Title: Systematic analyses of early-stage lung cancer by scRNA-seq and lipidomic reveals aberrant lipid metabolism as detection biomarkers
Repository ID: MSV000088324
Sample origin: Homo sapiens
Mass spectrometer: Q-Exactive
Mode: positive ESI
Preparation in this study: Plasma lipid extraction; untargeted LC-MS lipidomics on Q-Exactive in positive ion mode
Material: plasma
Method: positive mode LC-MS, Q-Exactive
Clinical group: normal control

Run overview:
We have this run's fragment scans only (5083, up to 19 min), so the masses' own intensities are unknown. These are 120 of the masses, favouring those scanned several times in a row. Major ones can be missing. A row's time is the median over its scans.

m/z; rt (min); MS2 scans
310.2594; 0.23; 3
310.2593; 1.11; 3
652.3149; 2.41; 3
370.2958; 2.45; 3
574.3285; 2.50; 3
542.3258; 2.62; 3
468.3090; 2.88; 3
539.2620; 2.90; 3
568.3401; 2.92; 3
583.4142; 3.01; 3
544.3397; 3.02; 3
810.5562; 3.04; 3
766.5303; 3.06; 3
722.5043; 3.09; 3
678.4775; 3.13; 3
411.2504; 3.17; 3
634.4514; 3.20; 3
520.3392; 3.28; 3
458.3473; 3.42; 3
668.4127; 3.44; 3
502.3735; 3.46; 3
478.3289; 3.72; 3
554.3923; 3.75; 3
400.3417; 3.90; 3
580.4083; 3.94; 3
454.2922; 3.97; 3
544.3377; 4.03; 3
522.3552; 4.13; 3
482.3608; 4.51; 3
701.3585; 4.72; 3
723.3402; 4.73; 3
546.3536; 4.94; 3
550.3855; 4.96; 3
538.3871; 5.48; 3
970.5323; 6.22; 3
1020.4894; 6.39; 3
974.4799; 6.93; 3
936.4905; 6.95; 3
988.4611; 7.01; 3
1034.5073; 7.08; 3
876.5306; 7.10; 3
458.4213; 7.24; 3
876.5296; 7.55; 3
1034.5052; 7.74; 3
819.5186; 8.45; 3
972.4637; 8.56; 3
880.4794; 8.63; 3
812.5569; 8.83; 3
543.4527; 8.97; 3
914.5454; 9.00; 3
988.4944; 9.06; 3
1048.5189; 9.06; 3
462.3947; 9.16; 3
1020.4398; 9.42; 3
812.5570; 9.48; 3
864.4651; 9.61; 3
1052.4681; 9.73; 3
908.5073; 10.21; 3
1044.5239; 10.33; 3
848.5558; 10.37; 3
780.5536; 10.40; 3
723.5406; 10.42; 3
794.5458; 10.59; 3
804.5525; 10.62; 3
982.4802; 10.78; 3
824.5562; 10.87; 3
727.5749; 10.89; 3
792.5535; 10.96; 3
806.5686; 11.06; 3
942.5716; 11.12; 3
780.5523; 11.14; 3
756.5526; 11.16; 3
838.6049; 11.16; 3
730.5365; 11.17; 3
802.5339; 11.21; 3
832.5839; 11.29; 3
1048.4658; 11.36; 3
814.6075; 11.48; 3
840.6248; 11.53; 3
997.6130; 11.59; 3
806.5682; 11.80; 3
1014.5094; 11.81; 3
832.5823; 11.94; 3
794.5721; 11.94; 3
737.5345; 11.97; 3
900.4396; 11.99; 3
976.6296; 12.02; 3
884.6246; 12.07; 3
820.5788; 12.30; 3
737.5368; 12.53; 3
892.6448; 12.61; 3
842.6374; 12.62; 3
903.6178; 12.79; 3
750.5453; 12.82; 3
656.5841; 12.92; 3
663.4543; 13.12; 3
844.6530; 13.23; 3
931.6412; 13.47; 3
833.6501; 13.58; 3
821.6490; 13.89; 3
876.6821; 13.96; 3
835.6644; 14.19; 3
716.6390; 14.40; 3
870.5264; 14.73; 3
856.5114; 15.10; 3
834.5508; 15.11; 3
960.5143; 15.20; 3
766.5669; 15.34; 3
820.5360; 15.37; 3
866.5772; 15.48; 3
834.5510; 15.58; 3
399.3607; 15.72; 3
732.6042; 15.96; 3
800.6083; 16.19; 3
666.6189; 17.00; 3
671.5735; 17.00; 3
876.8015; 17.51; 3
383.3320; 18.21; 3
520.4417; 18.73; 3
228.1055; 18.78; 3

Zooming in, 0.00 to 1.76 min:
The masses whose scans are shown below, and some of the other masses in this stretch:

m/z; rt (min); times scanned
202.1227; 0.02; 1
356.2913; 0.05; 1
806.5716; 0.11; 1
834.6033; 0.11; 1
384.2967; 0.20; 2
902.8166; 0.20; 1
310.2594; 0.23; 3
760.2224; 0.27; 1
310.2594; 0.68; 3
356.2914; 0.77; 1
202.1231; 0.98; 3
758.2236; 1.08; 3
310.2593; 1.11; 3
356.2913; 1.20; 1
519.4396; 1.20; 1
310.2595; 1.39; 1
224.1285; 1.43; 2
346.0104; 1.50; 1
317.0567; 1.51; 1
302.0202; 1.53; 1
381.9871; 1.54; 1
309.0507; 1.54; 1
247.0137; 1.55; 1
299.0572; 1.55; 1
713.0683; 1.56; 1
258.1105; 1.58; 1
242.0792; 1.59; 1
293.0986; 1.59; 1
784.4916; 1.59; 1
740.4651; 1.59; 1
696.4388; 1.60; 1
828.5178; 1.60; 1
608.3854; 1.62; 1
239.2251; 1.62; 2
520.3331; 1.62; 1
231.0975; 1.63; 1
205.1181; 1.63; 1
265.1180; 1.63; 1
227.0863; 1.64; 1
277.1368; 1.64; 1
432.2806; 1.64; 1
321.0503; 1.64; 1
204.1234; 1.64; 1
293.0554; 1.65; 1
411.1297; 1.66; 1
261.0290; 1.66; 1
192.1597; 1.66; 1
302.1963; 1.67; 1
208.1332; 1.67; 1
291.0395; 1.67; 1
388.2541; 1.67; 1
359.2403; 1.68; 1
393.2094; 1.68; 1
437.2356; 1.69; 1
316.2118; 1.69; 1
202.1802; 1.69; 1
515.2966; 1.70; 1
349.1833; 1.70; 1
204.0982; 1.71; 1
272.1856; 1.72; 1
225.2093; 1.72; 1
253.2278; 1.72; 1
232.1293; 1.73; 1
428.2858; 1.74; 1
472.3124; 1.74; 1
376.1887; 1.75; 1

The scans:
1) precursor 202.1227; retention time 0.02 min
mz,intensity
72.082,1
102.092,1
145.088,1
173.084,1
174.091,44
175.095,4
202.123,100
[M+H]+ of C13H15NO; best candidate, uncertain: 6-ethoxy-2,4-dimethylquinoline, CCOc1ccc2nc(C)cc(C)c2c1.
Peak formulas, by exact mass:
  m/z 202.123 C13H16NO+ (precursor)
  m/z 174.091 C11H12NO+ (loss of C2H4)
Possible structures for C13H15NO [M+H]+ (probability):
  6-ethoxy-2,4-dimethylquinoline, CCOc1ccc2nc(C)cc(C)c2c1: 0.66
  none of these: 0.34

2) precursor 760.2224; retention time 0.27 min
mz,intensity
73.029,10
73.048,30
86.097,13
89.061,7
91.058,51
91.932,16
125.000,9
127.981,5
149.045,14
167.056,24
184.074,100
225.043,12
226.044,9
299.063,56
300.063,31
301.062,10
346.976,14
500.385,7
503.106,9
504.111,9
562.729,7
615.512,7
Small ions: 89.061 C4H9O2+, 86.097 C5H12N+, 73.029 C3H5O2+. No formula scored well. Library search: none.

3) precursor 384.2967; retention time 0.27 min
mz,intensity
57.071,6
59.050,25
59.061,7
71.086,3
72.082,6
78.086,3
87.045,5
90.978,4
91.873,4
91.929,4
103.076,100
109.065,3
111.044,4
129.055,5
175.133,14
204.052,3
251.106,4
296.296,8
Small ions: 87.045 C4H7O2+, 72.082 C4H10N+, 59.061 C2H7N2+, 59.050 C3H7O+, 57.071 C4H9+. Candidate ion formulas, none certain: C19H38N5O3+, score 0.33. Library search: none.

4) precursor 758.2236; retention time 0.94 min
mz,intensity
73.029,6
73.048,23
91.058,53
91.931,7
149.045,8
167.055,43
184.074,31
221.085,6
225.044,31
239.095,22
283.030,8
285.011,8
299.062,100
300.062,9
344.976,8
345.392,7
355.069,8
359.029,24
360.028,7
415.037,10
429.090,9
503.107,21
Reads as siloxane background ion.

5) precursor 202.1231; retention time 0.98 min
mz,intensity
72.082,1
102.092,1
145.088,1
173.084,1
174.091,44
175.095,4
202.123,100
[M+H]+ of C13H15NO; best candidate, uncertain: 6-ethoxy-2,4-dimethylquinoline, CCOc1ccc2nc(C)cc(C)c2c1.
Peak formulas, by exact mass:
  m/z 202.123 C13H16NO+ (precursor)
  m/z 174.091 C11H12NO+ (loss of C2H4)
Possible structures for C13H15NO [M+H]+ (probability):
  6-ethoxy-2,4-dimethylquinoline, CCOc1ccc2nc(C)cc(C)c2c1: 0.66
  none of these: 0.34

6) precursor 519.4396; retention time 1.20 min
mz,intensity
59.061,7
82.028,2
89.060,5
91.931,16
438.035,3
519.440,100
Ion formula C31H60NaO4+; adduct and structure open. This ion alone may not settle the call.

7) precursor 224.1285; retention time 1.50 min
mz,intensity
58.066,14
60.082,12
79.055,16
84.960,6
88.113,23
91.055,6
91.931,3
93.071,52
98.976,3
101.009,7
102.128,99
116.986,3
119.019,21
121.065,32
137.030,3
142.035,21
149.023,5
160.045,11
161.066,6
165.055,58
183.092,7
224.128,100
Ion formula C12H18NO3+; adduct and structure open.
Peak formulas, by exact mass:
  m/z 224.128 C12H18NO3+ (precursor)
  m/z 165.055 C9H9O3+ (loss of C3H9N)
  m/z 121.065 C8H9O+ (loss of C4H9NO2)
  m/z 93.071 C7H9+ (loss of C5H9NO3)
  m/z 91.055 C7H7+ (loss of C5H11NO3)
  m/z 88.113 C5H14N+ (loss of C7H4O3)
  m/z 79.055 C6H7+ (loss of C6H11NO3)
  m/z 60.082 C3H10N+ (loss of C9H8O3)
  m/z 58.066 C3H8N+ (loss of C9H10O3)

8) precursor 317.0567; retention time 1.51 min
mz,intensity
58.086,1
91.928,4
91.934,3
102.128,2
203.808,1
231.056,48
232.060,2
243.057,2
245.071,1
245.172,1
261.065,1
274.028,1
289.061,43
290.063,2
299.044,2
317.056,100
Precursor loses CO to 289.061, C3H2O3 to 231.056. No formula scored well. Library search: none.

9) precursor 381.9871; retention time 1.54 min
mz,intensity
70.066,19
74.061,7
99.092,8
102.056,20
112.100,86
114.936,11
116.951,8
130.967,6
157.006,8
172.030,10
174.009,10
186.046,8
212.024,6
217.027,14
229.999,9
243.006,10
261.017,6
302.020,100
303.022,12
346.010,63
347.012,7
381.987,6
Probably not a sample metabolite as such: iron adduct ion, FeC13H12NO9+.

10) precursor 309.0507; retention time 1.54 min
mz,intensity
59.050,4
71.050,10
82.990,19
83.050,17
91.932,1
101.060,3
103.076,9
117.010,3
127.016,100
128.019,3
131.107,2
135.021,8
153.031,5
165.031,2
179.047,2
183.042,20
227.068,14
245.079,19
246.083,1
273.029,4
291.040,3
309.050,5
Best ion formula, uncertain: C7H19O9P2+.
Peak formulas, by exact mass:
  m/z 309.050 C7H19O9P2+ (precursor)
  m/z 273.029 C7H15O7P2+ (loss of 2 H2O)
  m/z 227.068 C7H16O6P+ (loss of H3O3P)
  m/z 183.042 C5H12O5P+ (loss of C2H7O4P)
  m/z 153.031 C4H10O4P+ (loss of C3H9O5P)
  m/z 135.021 C4H8O3P+
  m/z 127.016 C2H8O4P+ (loss of C5H11O5P)
  m/z 103.076 C5H11O2+
  m/z 83.050 C5H7O+
  m/z 82.990 H4O3P+
  m/z 71.050 C4H7O+
Possible structures for C7H18O9P2 [M+H]+ (probability):
  COP(=O)(OC)OCC(CO)(CO)COP(O)O (in silico): 0.14
  none of these: 0.86

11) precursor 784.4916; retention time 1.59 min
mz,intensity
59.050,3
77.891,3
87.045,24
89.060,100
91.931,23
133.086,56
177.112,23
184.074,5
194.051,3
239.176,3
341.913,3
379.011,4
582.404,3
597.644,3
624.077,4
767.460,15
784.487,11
[M+NH4]+ of C34H70O18, probably HO-PEG17-OH, OCCOCCOCCOCCOCCOCCOCCOCCOCCOCCOCCOCCOCCOCCOCCOCCOCCO.
Peak formulas, by exact mass:
  m/z 784.487 C34H74NO18+ (precursor)
  m/z 177.112 C8H17O4+ (piece *CCOCCOCCOCCO)
  m/z 133.086 C6H13O3+ (piece *CCOCCOCCO)
  m/z 89.060 C4H9O2+ (piece *CCOCCO)
  m/z 87.045 C4H7O2+
Possible structures for C34H70O18 [M+NH4]+ (probability):
  HO-PEG17-OH, OCCOCCOCCOCCOCCOCCOCCOCCOCCOCCOCCOCCOCCOCCOCCOCCOCCO: 0.84
  none of these: 0.16

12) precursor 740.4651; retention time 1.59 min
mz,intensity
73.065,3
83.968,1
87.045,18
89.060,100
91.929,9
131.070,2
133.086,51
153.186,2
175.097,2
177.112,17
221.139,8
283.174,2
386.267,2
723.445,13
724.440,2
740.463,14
[M+NH4]+ of C32H66O17, probably HO-PEG16-OH, OCCOCCOCCOCCOCCOCCOCCOCCOCCOCCOCCOCCOCCOCCOCCOCCO. Class: Organooxygen compounds.
Peak formulas, by exact mass:
  m/z 740.463 C32H70NO17+ (precursor)
  m/z 723.445 C32H67O17+ (loss of NH3)
  m/z 221.139 C10H21O5+ (piece *CCOCCOCCOCCOCCO)
  m/z 177.112 C8H17O4+ (piece *CCOCCOCCOCCO)
  m/z 133.086 C6H13O3+ (piece *CCOCCOCCO)
  m/z 89.060 C4H9O2+ (piece *CCOCCO)
  m/z 87.045 C4H7O2+
Possible structures for C32H66O17 [M+NH4]+ (probability):
  HO-PEG16-OH, OCCOCCOCCOCCOCCOCCOCCOCCOCCOCCOCCOCCOCCOCCOCCOCCO: 0.82
  none of these: 0.18

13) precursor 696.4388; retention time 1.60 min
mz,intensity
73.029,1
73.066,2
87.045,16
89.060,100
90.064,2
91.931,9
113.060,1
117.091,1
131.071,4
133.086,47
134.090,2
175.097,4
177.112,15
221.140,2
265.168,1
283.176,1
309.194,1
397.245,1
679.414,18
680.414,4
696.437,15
[M+NH4]+ of C30H62O16, probably HO-PEG15-OH, OCCOCCOCCOCCOCCOCCOCCOCCOCCOCCOCCOCCOCCOCCOCCO. Class: Organooxygen compounds.
Peak formulas, by exact mass:
  m/z 696.437 C30H66NO16+ (precursor)
  m/z 680.414 C29H62NO16+ (loss of CH4)
  m/z 679.414 C30H63O16+ (loss of NH3)
  m/z 177.112 C8H17O4+ (piece *CCOCCOCCOCCO)
  m/z 133.086 C6H13O3+ (piece *CCOCCOCCO)
  m/z 89.060 C4H9O2+ (piece *CCOCCO)
  m/z 87.045 C4H7O2+
Possible structures for C30H62O16 [M+NH4]+ (probability):
  HO-PEG15-OH, OCCOCCOCCOCCOCCOCCOCCOCCOCCOCCOCCOCCOCCOCCOCCO: 0.88
  none of these: 0.12

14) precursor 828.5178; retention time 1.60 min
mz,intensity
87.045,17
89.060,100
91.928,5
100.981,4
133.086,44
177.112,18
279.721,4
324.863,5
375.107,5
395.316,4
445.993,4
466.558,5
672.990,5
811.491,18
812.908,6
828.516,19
[M+NH4]+ of C36H74O19; best candidate, uncertain: OCCOCCOCCOCCOCCOCCOCCOCCOCCOCCOCCOCCOCCOCCOCCOCCOCCOCCO. Class: Organooxygen compounds.
Peak formulas, by exact mass:
  m/z 828.516 C36H78NO19+ (precursor)
  m/z 811.491 C36H75O19+ (loss of NH3)
  m/z 395.316 C24H43O4+
  m/z 177.112 C8H17O4+
  m/z 133.086 C6H13O3+
  m/z 89.060 C4H9O2+
  m/z 87.045 C4H7O2+
Possible structures for C36H74O19 [M+NH4]+ (probability):
  OCCOCCOCCOCCOCCOCCOCCOCCOCCOCCOCCOCCOCCOCCOCCOCCOCCOCCO: 0.67
  none of these: 0.33

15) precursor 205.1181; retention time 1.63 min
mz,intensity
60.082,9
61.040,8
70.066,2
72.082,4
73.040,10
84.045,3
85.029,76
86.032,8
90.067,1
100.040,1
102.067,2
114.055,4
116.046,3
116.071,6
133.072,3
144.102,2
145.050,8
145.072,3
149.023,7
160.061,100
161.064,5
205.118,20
Precursor loses C2H7N to 160.061. Small ions: 116.071 C5H10NO2+, 85.029 C4H5O2+, 73.040 C2H5N2O+, 60.082 C3H10N+. Possible markers: 85.029 (the acylcarnitine marker). No formula scored well. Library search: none.

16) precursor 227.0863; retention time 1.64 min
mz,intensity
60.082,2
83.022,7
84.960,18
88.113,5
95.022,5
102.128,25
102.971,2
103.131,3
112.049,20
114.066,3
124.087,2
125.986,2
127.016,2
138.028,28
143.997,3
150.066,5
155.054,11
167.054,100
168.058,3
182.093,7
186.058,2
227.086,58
Reads as siloxane background ion.

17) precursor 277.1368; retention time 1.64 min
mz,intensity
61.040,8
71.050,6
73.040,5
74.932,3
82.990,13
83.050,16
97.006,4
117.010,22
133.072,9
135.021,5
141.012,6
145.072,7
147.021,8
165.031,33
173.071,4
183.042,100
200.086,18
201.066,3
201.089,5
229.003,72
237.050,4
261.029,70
Best ion formula, uncertain: C7H17N8O4+. A better scan would help confirm this. Much of the strong signal is not assigned to this ion.

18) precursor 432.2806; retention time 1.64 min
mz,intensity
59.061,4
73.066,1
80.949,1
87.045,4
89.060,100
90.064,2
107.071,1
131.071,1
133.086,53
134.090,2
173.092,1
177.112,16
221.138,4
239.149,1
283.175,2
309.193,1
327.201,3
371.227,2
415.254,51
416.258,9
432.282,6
[M+NH4]+ of C18H38O10, probably Nonaethylene glycol, OCCOCCOCCOCCOCCOCCOCCOCCOCCO.
Peak formulas, by exact mass:
  m/z 432.282 C18H42NO10+ (precursor)
  m/z 415.254 C18H39O10+ (loss of NH3)
  m/z 221.138 C10H21O5+ (piece *CCOCCOCCOCCOCCO)
  m/z 177.112 C8H17O4+ (piece *CCOCCOCCOCCO)
  m/z 133.086 C6H13O3+ (piece *CCOCCOCCO)
  m/z 89.060 C4H9O2+ (piece *CCOCCO)
  m/z 87.045 C4H7O2+
Possible structures for C18H38O10 [M+NH4]+ (probability):
  Nonaethylene glycol, OCCOCCOCCOCCOCCOCCOCCOCCOCCO: 0.87
  none of these: 0.13

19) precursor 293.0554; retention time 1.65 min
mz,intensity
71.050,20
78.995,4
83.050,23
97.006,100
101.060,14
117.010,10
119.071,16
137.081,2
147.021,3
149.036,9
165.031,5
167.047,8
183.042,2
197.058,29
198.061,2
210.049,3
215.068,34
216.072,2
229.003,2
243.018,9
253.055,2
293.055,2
Ion C7H19O8P2+, likely [M+H]+ of C7H18O8P2; structure open. Class: Organic phosphonic acids and derivatives. A better scan would help confirm this.
Peak formulas, by exact mass:
  m/z 293.055 C7H19O8P2+ (precursor)
  m/z 243.018 C6H13O6P2+
  m/z 197.058 C6H14O5P+ (loss of CH5O3P)
  m/z 167.047 C5H12O4P+ (loss of C2H7O4P)
  m/z 165.031 C5H10O4P+
  m/z 149.036 C5H10O3P+
  m/z 119.071 C5H11O3+ (loss of C2H8O5P2)
  m/z 101.060 C5H9O2+
  m/z 97.006 CH6O3P+ (loss of C6H13O5P)
  m/z 83.050 C5H7O+
  m/z 71.050 C4H7O+
Possible structures for C7H18O8P2 [M+H]+ (probability):
  CP(=O)(O)OCC(CO)(CO)COP(C)(=O)O: 0.37
  none of these: 0.63

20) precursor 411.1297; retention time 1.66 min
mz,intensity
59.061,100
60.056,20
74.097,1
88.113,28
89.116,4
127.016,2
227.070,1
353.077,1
Small ions: 88.113 C5H14N+, 59.061 C2H7N2+. Candidate ion formulas, none certain: C20H19N4O6+, score 0.21. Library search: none.

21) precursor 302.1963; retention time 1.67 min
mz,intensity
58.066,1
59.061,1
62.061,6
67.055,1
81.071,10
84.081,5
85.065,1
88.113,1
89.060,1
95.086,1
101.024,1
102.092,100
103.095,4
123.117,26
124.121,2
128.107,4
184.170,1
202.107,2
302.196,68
[M+H]+ of C15H27NO5; best candidate, uncertain: CC1(C)CC(OC(=O)CCC(=O)O)CC(C)(C)N1CCO.
Peak formulas, by exact mass:
  m/z 302.196 C15H28NO5+ (precursor)
  m/z 123.117 C9H15+ (loss of C6H13NO5)
  m/z 102.092 C5H12NO+
  m/z 84.081 C5H10N+
  m/z 81.071 C6H9+
  m/z 62.061 C2H8NO+
Possible structures for C15H27NO5 [M+H]+ (probability):
  CC1(C)CC(OC(=O)CCC(=O)O)CC(C)(C)N1CCO: 0.65
  CC1(C)CC(O)CC(C)(C)N1CCOC(=O)CCC(=O)O: 0.05
  CCON1C(C)(C)CC(OC(=O)CCC(=O)O)CC1(C)C: 0.04
  CC(O)N1C(C)(C)CC(OC(=O)CCC(=O)O)CC1(C)C: 0.03
  none of these: 0.23

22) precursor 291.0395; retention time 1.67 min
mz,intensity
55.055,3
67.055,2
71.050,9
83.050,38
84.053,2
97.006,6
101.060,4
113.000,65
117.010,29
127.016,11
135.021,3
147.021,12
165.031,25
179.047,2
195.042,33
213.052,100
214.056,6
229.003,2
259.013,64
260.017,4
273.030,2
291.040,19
Reads as metal adduct ion.

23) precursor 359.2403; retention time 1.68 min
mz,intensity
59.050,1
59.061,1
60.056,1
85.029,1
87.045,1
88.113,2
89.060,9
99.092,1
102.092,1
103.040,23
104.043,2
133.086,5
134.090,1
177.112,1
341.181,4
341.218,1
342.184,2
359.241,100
Ion C17H36NaO6+, likely [M+Na]+ of C17H36O6; structure open. Class: Organooxygen compounds. This ion alone may not settle the call.
Peak formulas, by exact mass:
  m/z 359.241 C17H36NaO6+ (precursor)
  m/z 177.112 C8H17O4+ (loss of C9H19NaO2)
  m/z 133.086 C6H13O3+
  m/z 103.040 C4H7O3+
  m/z 89.060 C4H9O2+
  m/z 85.029 C4H5O2+

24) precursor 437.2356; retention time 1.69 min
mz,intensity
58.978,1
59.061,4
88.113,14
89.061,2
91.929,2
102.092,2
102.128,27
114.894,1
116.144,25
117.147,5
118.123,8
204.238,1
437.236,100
Appears at about the same time as scan 18, and together they fit one molecule, C18H38O10, as [M+NH4]+ there and [M+Na]+ here. Without that clue: Small ions: 118.123 C6H16NO+, 116.144 C7H18N+, 102.128 C6H16N+, 89.061 C4H9O2+, 88.113 C5H14N+, 59.061 C2H7N2+. No formula scored well. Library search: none.

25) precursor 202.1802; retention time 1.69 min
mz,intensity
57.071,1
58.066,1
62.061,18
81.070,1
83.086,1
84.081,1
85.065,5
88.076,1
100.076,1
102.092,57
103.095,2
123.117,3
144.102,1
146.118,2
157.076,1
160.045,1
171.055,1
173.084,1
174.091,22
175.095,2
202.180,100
[M+H]+ of C11H23NO2, probably 4-Hydroxy-1-(2-hydroxyethyl)-2,2,6,6-tetramethylpiperidine, CC1(C)CC(O)CC(C)(C)N1CCO.
Peak formulas, by exact mass:
  m/z 202.180 C11H24NO2+ (precursor)
  m/z 123.117 C9H15+
  m/z 102.092 C5H12NO+ (loss of C6H12O)
  m/z 85.065 C5H9O+ (loss of C6H15NO)
  m/z 62.061 C2H8NO+ (loss of C9H16O)
Possible structures for C11H23NO2 [M+H]+ (probability):
  4-Hydroxy-1-(2-hydroxyethyl)-2,2,6,6-tetramethylpiperidine, CC1(C)CC(O)CC(C)(C)N1CCO: 0.76
  1-(2-hydroxyethyl)-2,2,5,6-tetramethylpiperidin-4-ol, CC1C(O)CC(C)(C)N(CCO)C1C: 0.04
  1-(2-hydroxyethyl)-2,2,5,5-tetramethylpiperidin-4-ol, CC1(C)CN(CCO)C(C)(C)CC1O: 0.04
  none of these: 0.16

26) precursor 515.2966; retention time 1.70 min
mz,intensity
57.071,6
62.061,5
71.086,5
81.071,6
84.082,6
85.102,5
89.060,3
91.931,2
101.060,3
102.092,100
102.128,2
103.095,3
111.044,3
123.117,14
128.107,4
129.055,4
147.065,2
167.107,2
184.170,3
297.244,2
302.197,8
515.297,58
Small ions: 123.117 C9H15+, 84.082 C5H10N+, 81.071 C6H9+, 71.086 C5H11+, 57.071 C4H9+. Candidate ion formulas, none certain: C25H43N2O9+, score 0.10. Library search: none.

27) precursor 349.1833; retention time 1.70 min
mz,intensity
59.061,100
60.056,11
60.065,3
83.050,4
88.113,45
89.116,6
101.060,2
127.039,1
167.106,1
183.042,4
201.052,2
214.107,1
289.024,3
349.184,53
Best ion formula, uncertain: C14H30NaO8+. This ion alone may not settle the call. Much of the strong signal is not assigned to this ion.

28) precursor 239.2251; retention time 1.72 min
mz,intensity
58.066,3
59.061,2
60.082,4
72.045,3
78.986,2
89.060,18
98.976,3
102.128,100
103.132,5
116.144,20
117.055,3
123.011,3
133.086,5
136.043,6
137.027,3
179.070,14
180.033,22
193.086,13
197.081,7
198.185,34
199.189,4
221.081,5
Small ions: 116.144 C7H18N+, 102.128 C6H16N+. No formula scored well. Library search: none.

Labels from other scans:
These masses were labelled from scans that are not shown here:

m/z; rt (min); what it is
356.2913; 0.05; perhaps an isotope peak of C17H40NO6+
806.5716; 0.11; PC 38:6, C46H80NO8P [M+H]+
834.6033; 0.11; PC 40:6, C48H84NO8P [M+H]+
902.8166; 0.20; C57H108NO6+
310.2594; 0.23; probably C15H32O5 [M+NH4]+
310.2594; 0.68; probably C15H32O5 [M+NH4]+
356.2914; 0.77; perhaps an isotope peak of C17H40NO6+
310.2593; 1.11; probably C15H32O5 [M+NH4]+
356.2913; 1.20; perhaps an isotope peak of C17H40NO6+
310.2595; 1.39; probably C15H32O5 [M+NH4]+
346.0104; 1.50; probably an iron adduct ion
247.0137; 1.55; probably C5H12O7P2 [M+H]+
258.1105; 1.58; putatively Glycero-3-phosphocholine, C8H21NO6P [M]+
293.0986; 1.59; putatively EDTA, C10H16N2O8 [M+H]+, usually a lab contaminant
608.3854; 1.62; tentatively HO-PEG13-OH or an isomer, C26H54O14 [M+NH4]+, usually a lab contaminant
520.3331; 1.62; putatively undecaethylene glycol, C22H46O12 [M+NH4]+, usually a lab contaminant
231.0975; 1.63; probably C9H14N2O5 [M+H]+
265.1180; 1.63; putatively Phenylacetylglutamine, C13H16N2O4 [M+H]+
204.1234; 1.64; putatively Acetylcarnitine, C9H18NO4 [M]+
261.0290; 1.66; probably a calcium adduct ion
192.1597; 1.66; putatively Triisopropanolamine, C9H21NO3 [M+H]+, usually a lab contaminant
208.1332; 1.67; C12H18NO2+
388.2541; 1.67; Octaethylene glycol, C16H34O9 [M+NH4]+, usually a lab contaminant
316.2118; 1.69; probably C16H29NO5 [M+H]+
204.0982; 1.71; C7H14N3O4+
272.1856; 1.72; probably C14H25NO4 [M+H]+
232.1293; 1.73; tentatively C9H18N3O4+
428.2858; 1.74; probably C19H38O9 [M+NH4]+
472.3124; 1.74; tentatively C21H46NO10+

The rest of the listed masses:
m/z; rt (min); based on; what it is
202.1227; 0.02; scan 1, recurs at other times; tentatively 6-ethoxy-2,4-dimethylquinoline, C13H15NO [M+H]+ (perhaps background, or a peak's tail)
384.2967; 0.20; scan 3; unassigned
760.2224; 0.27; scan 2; unassigned
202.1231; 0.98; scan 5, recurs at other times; tentatively 6-ethoxy-2,4-dimethylquinoline, C13H15NO [M+H]+ (perhaps background, or a peak's tail)
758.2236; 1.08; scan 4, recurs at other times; probably a siloxane background ion (perhaps background, or a peak's tail)
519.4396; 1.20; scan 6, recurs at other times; probably C31H60NaO4+ (perhaps background, or a peak's tail)
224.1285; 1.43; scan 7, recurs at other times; C12H18NO3+ (perhaps background, or a peak's tail)
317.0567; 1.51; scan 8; unassigned
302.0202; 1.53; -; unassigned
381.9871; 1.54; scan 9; probably an iron adduct ion
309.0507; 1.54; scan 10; tentatively C7H19O9P2+
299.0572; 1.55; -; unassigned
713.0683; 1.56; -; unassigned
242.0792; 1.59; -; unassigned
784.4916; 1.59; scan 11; likely HO-PEG17-OH, C34H70O18 [M+NH4]+, usually a lab contaminant
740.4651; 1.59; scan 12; likely HO-PEG16-OH, C32H66O17 [M+NH4]+, usually a lab contaminant
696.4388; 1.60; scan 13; likely HO-PEG15-OH, C30H62O16 [M+NH4]+, usually a lab contaminant
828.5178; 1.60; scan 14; tentatively OCCOCCOCCOCCOCCOCCOCCOCCOCCOCCOCCOCCOCCOCCOCCOCCOCCOCCO, C36H74O19 [M+NH4]+, usually a lab contaminant
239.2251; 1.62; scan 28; unassigned
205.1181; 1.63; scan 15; unassigned
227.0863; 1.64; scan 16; probably a siloxane background ion
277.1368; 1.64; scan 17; tentatively C7H17N8O4+ (the spectrum may be mixed)
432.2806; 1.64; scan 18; likely Nonaethylene glycol, C18H38O10 [M+NH4]+, usually a lab contaminant
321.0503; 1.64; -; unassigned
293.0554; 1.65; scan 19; probably C7H18O8P2 [M+H]+
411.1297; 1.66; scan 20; unassigned
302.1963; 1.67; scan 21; tentatively CC1(C)CC(OC(=O)CCC(=O)O)CC(C)(C)N1CCO, C15H27NO5 [M+H]+, usually a lab contaminant
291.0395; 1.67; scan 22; probably a metal adduct ion
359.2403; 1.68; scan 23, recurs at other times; probably C17H36O6 [M+Na]+ (perhaps background, or a peak's tail)
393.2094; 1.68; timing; probably [M+Na]+ of the molecule that gives 388.2541 (Octaethylene glycol), usually a lab contaminant
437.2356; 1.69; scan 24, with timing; probably [M+Na]+ of the molecule that gives 432.2806 (likely Nonaethylene glycol), usually a lab contaminant
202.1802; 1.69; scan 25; likely 4-Hydroxy-1-(2-hydroxyethyl)-2,2,6,6-tetramethylpiperidine, C11H23NO2 [M+H]+, usually a lab contaminant
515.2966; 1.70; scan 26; unassigned
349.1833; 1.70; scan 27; tentatively C14H30NaO8+ (the spectrum may be mixed)
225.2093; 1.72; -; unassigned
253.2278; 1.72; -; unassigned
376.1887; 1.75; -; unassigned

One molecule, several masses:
- At 1.64 min, 2 masses probably come from one molecule, likely Nonaethylene glycol (C18H38O10), usually a lab contaminant: 432.2806 [M+NH4]+ and 437.2356 [M+Na]+.
- At 1.67 min, 2 masses probably come from one molecule, Octaethylene glycol (C16H34O9), usually a lab contaminant: 388.2541 [M+NH4]+ and 393.2094 [M+Na]+.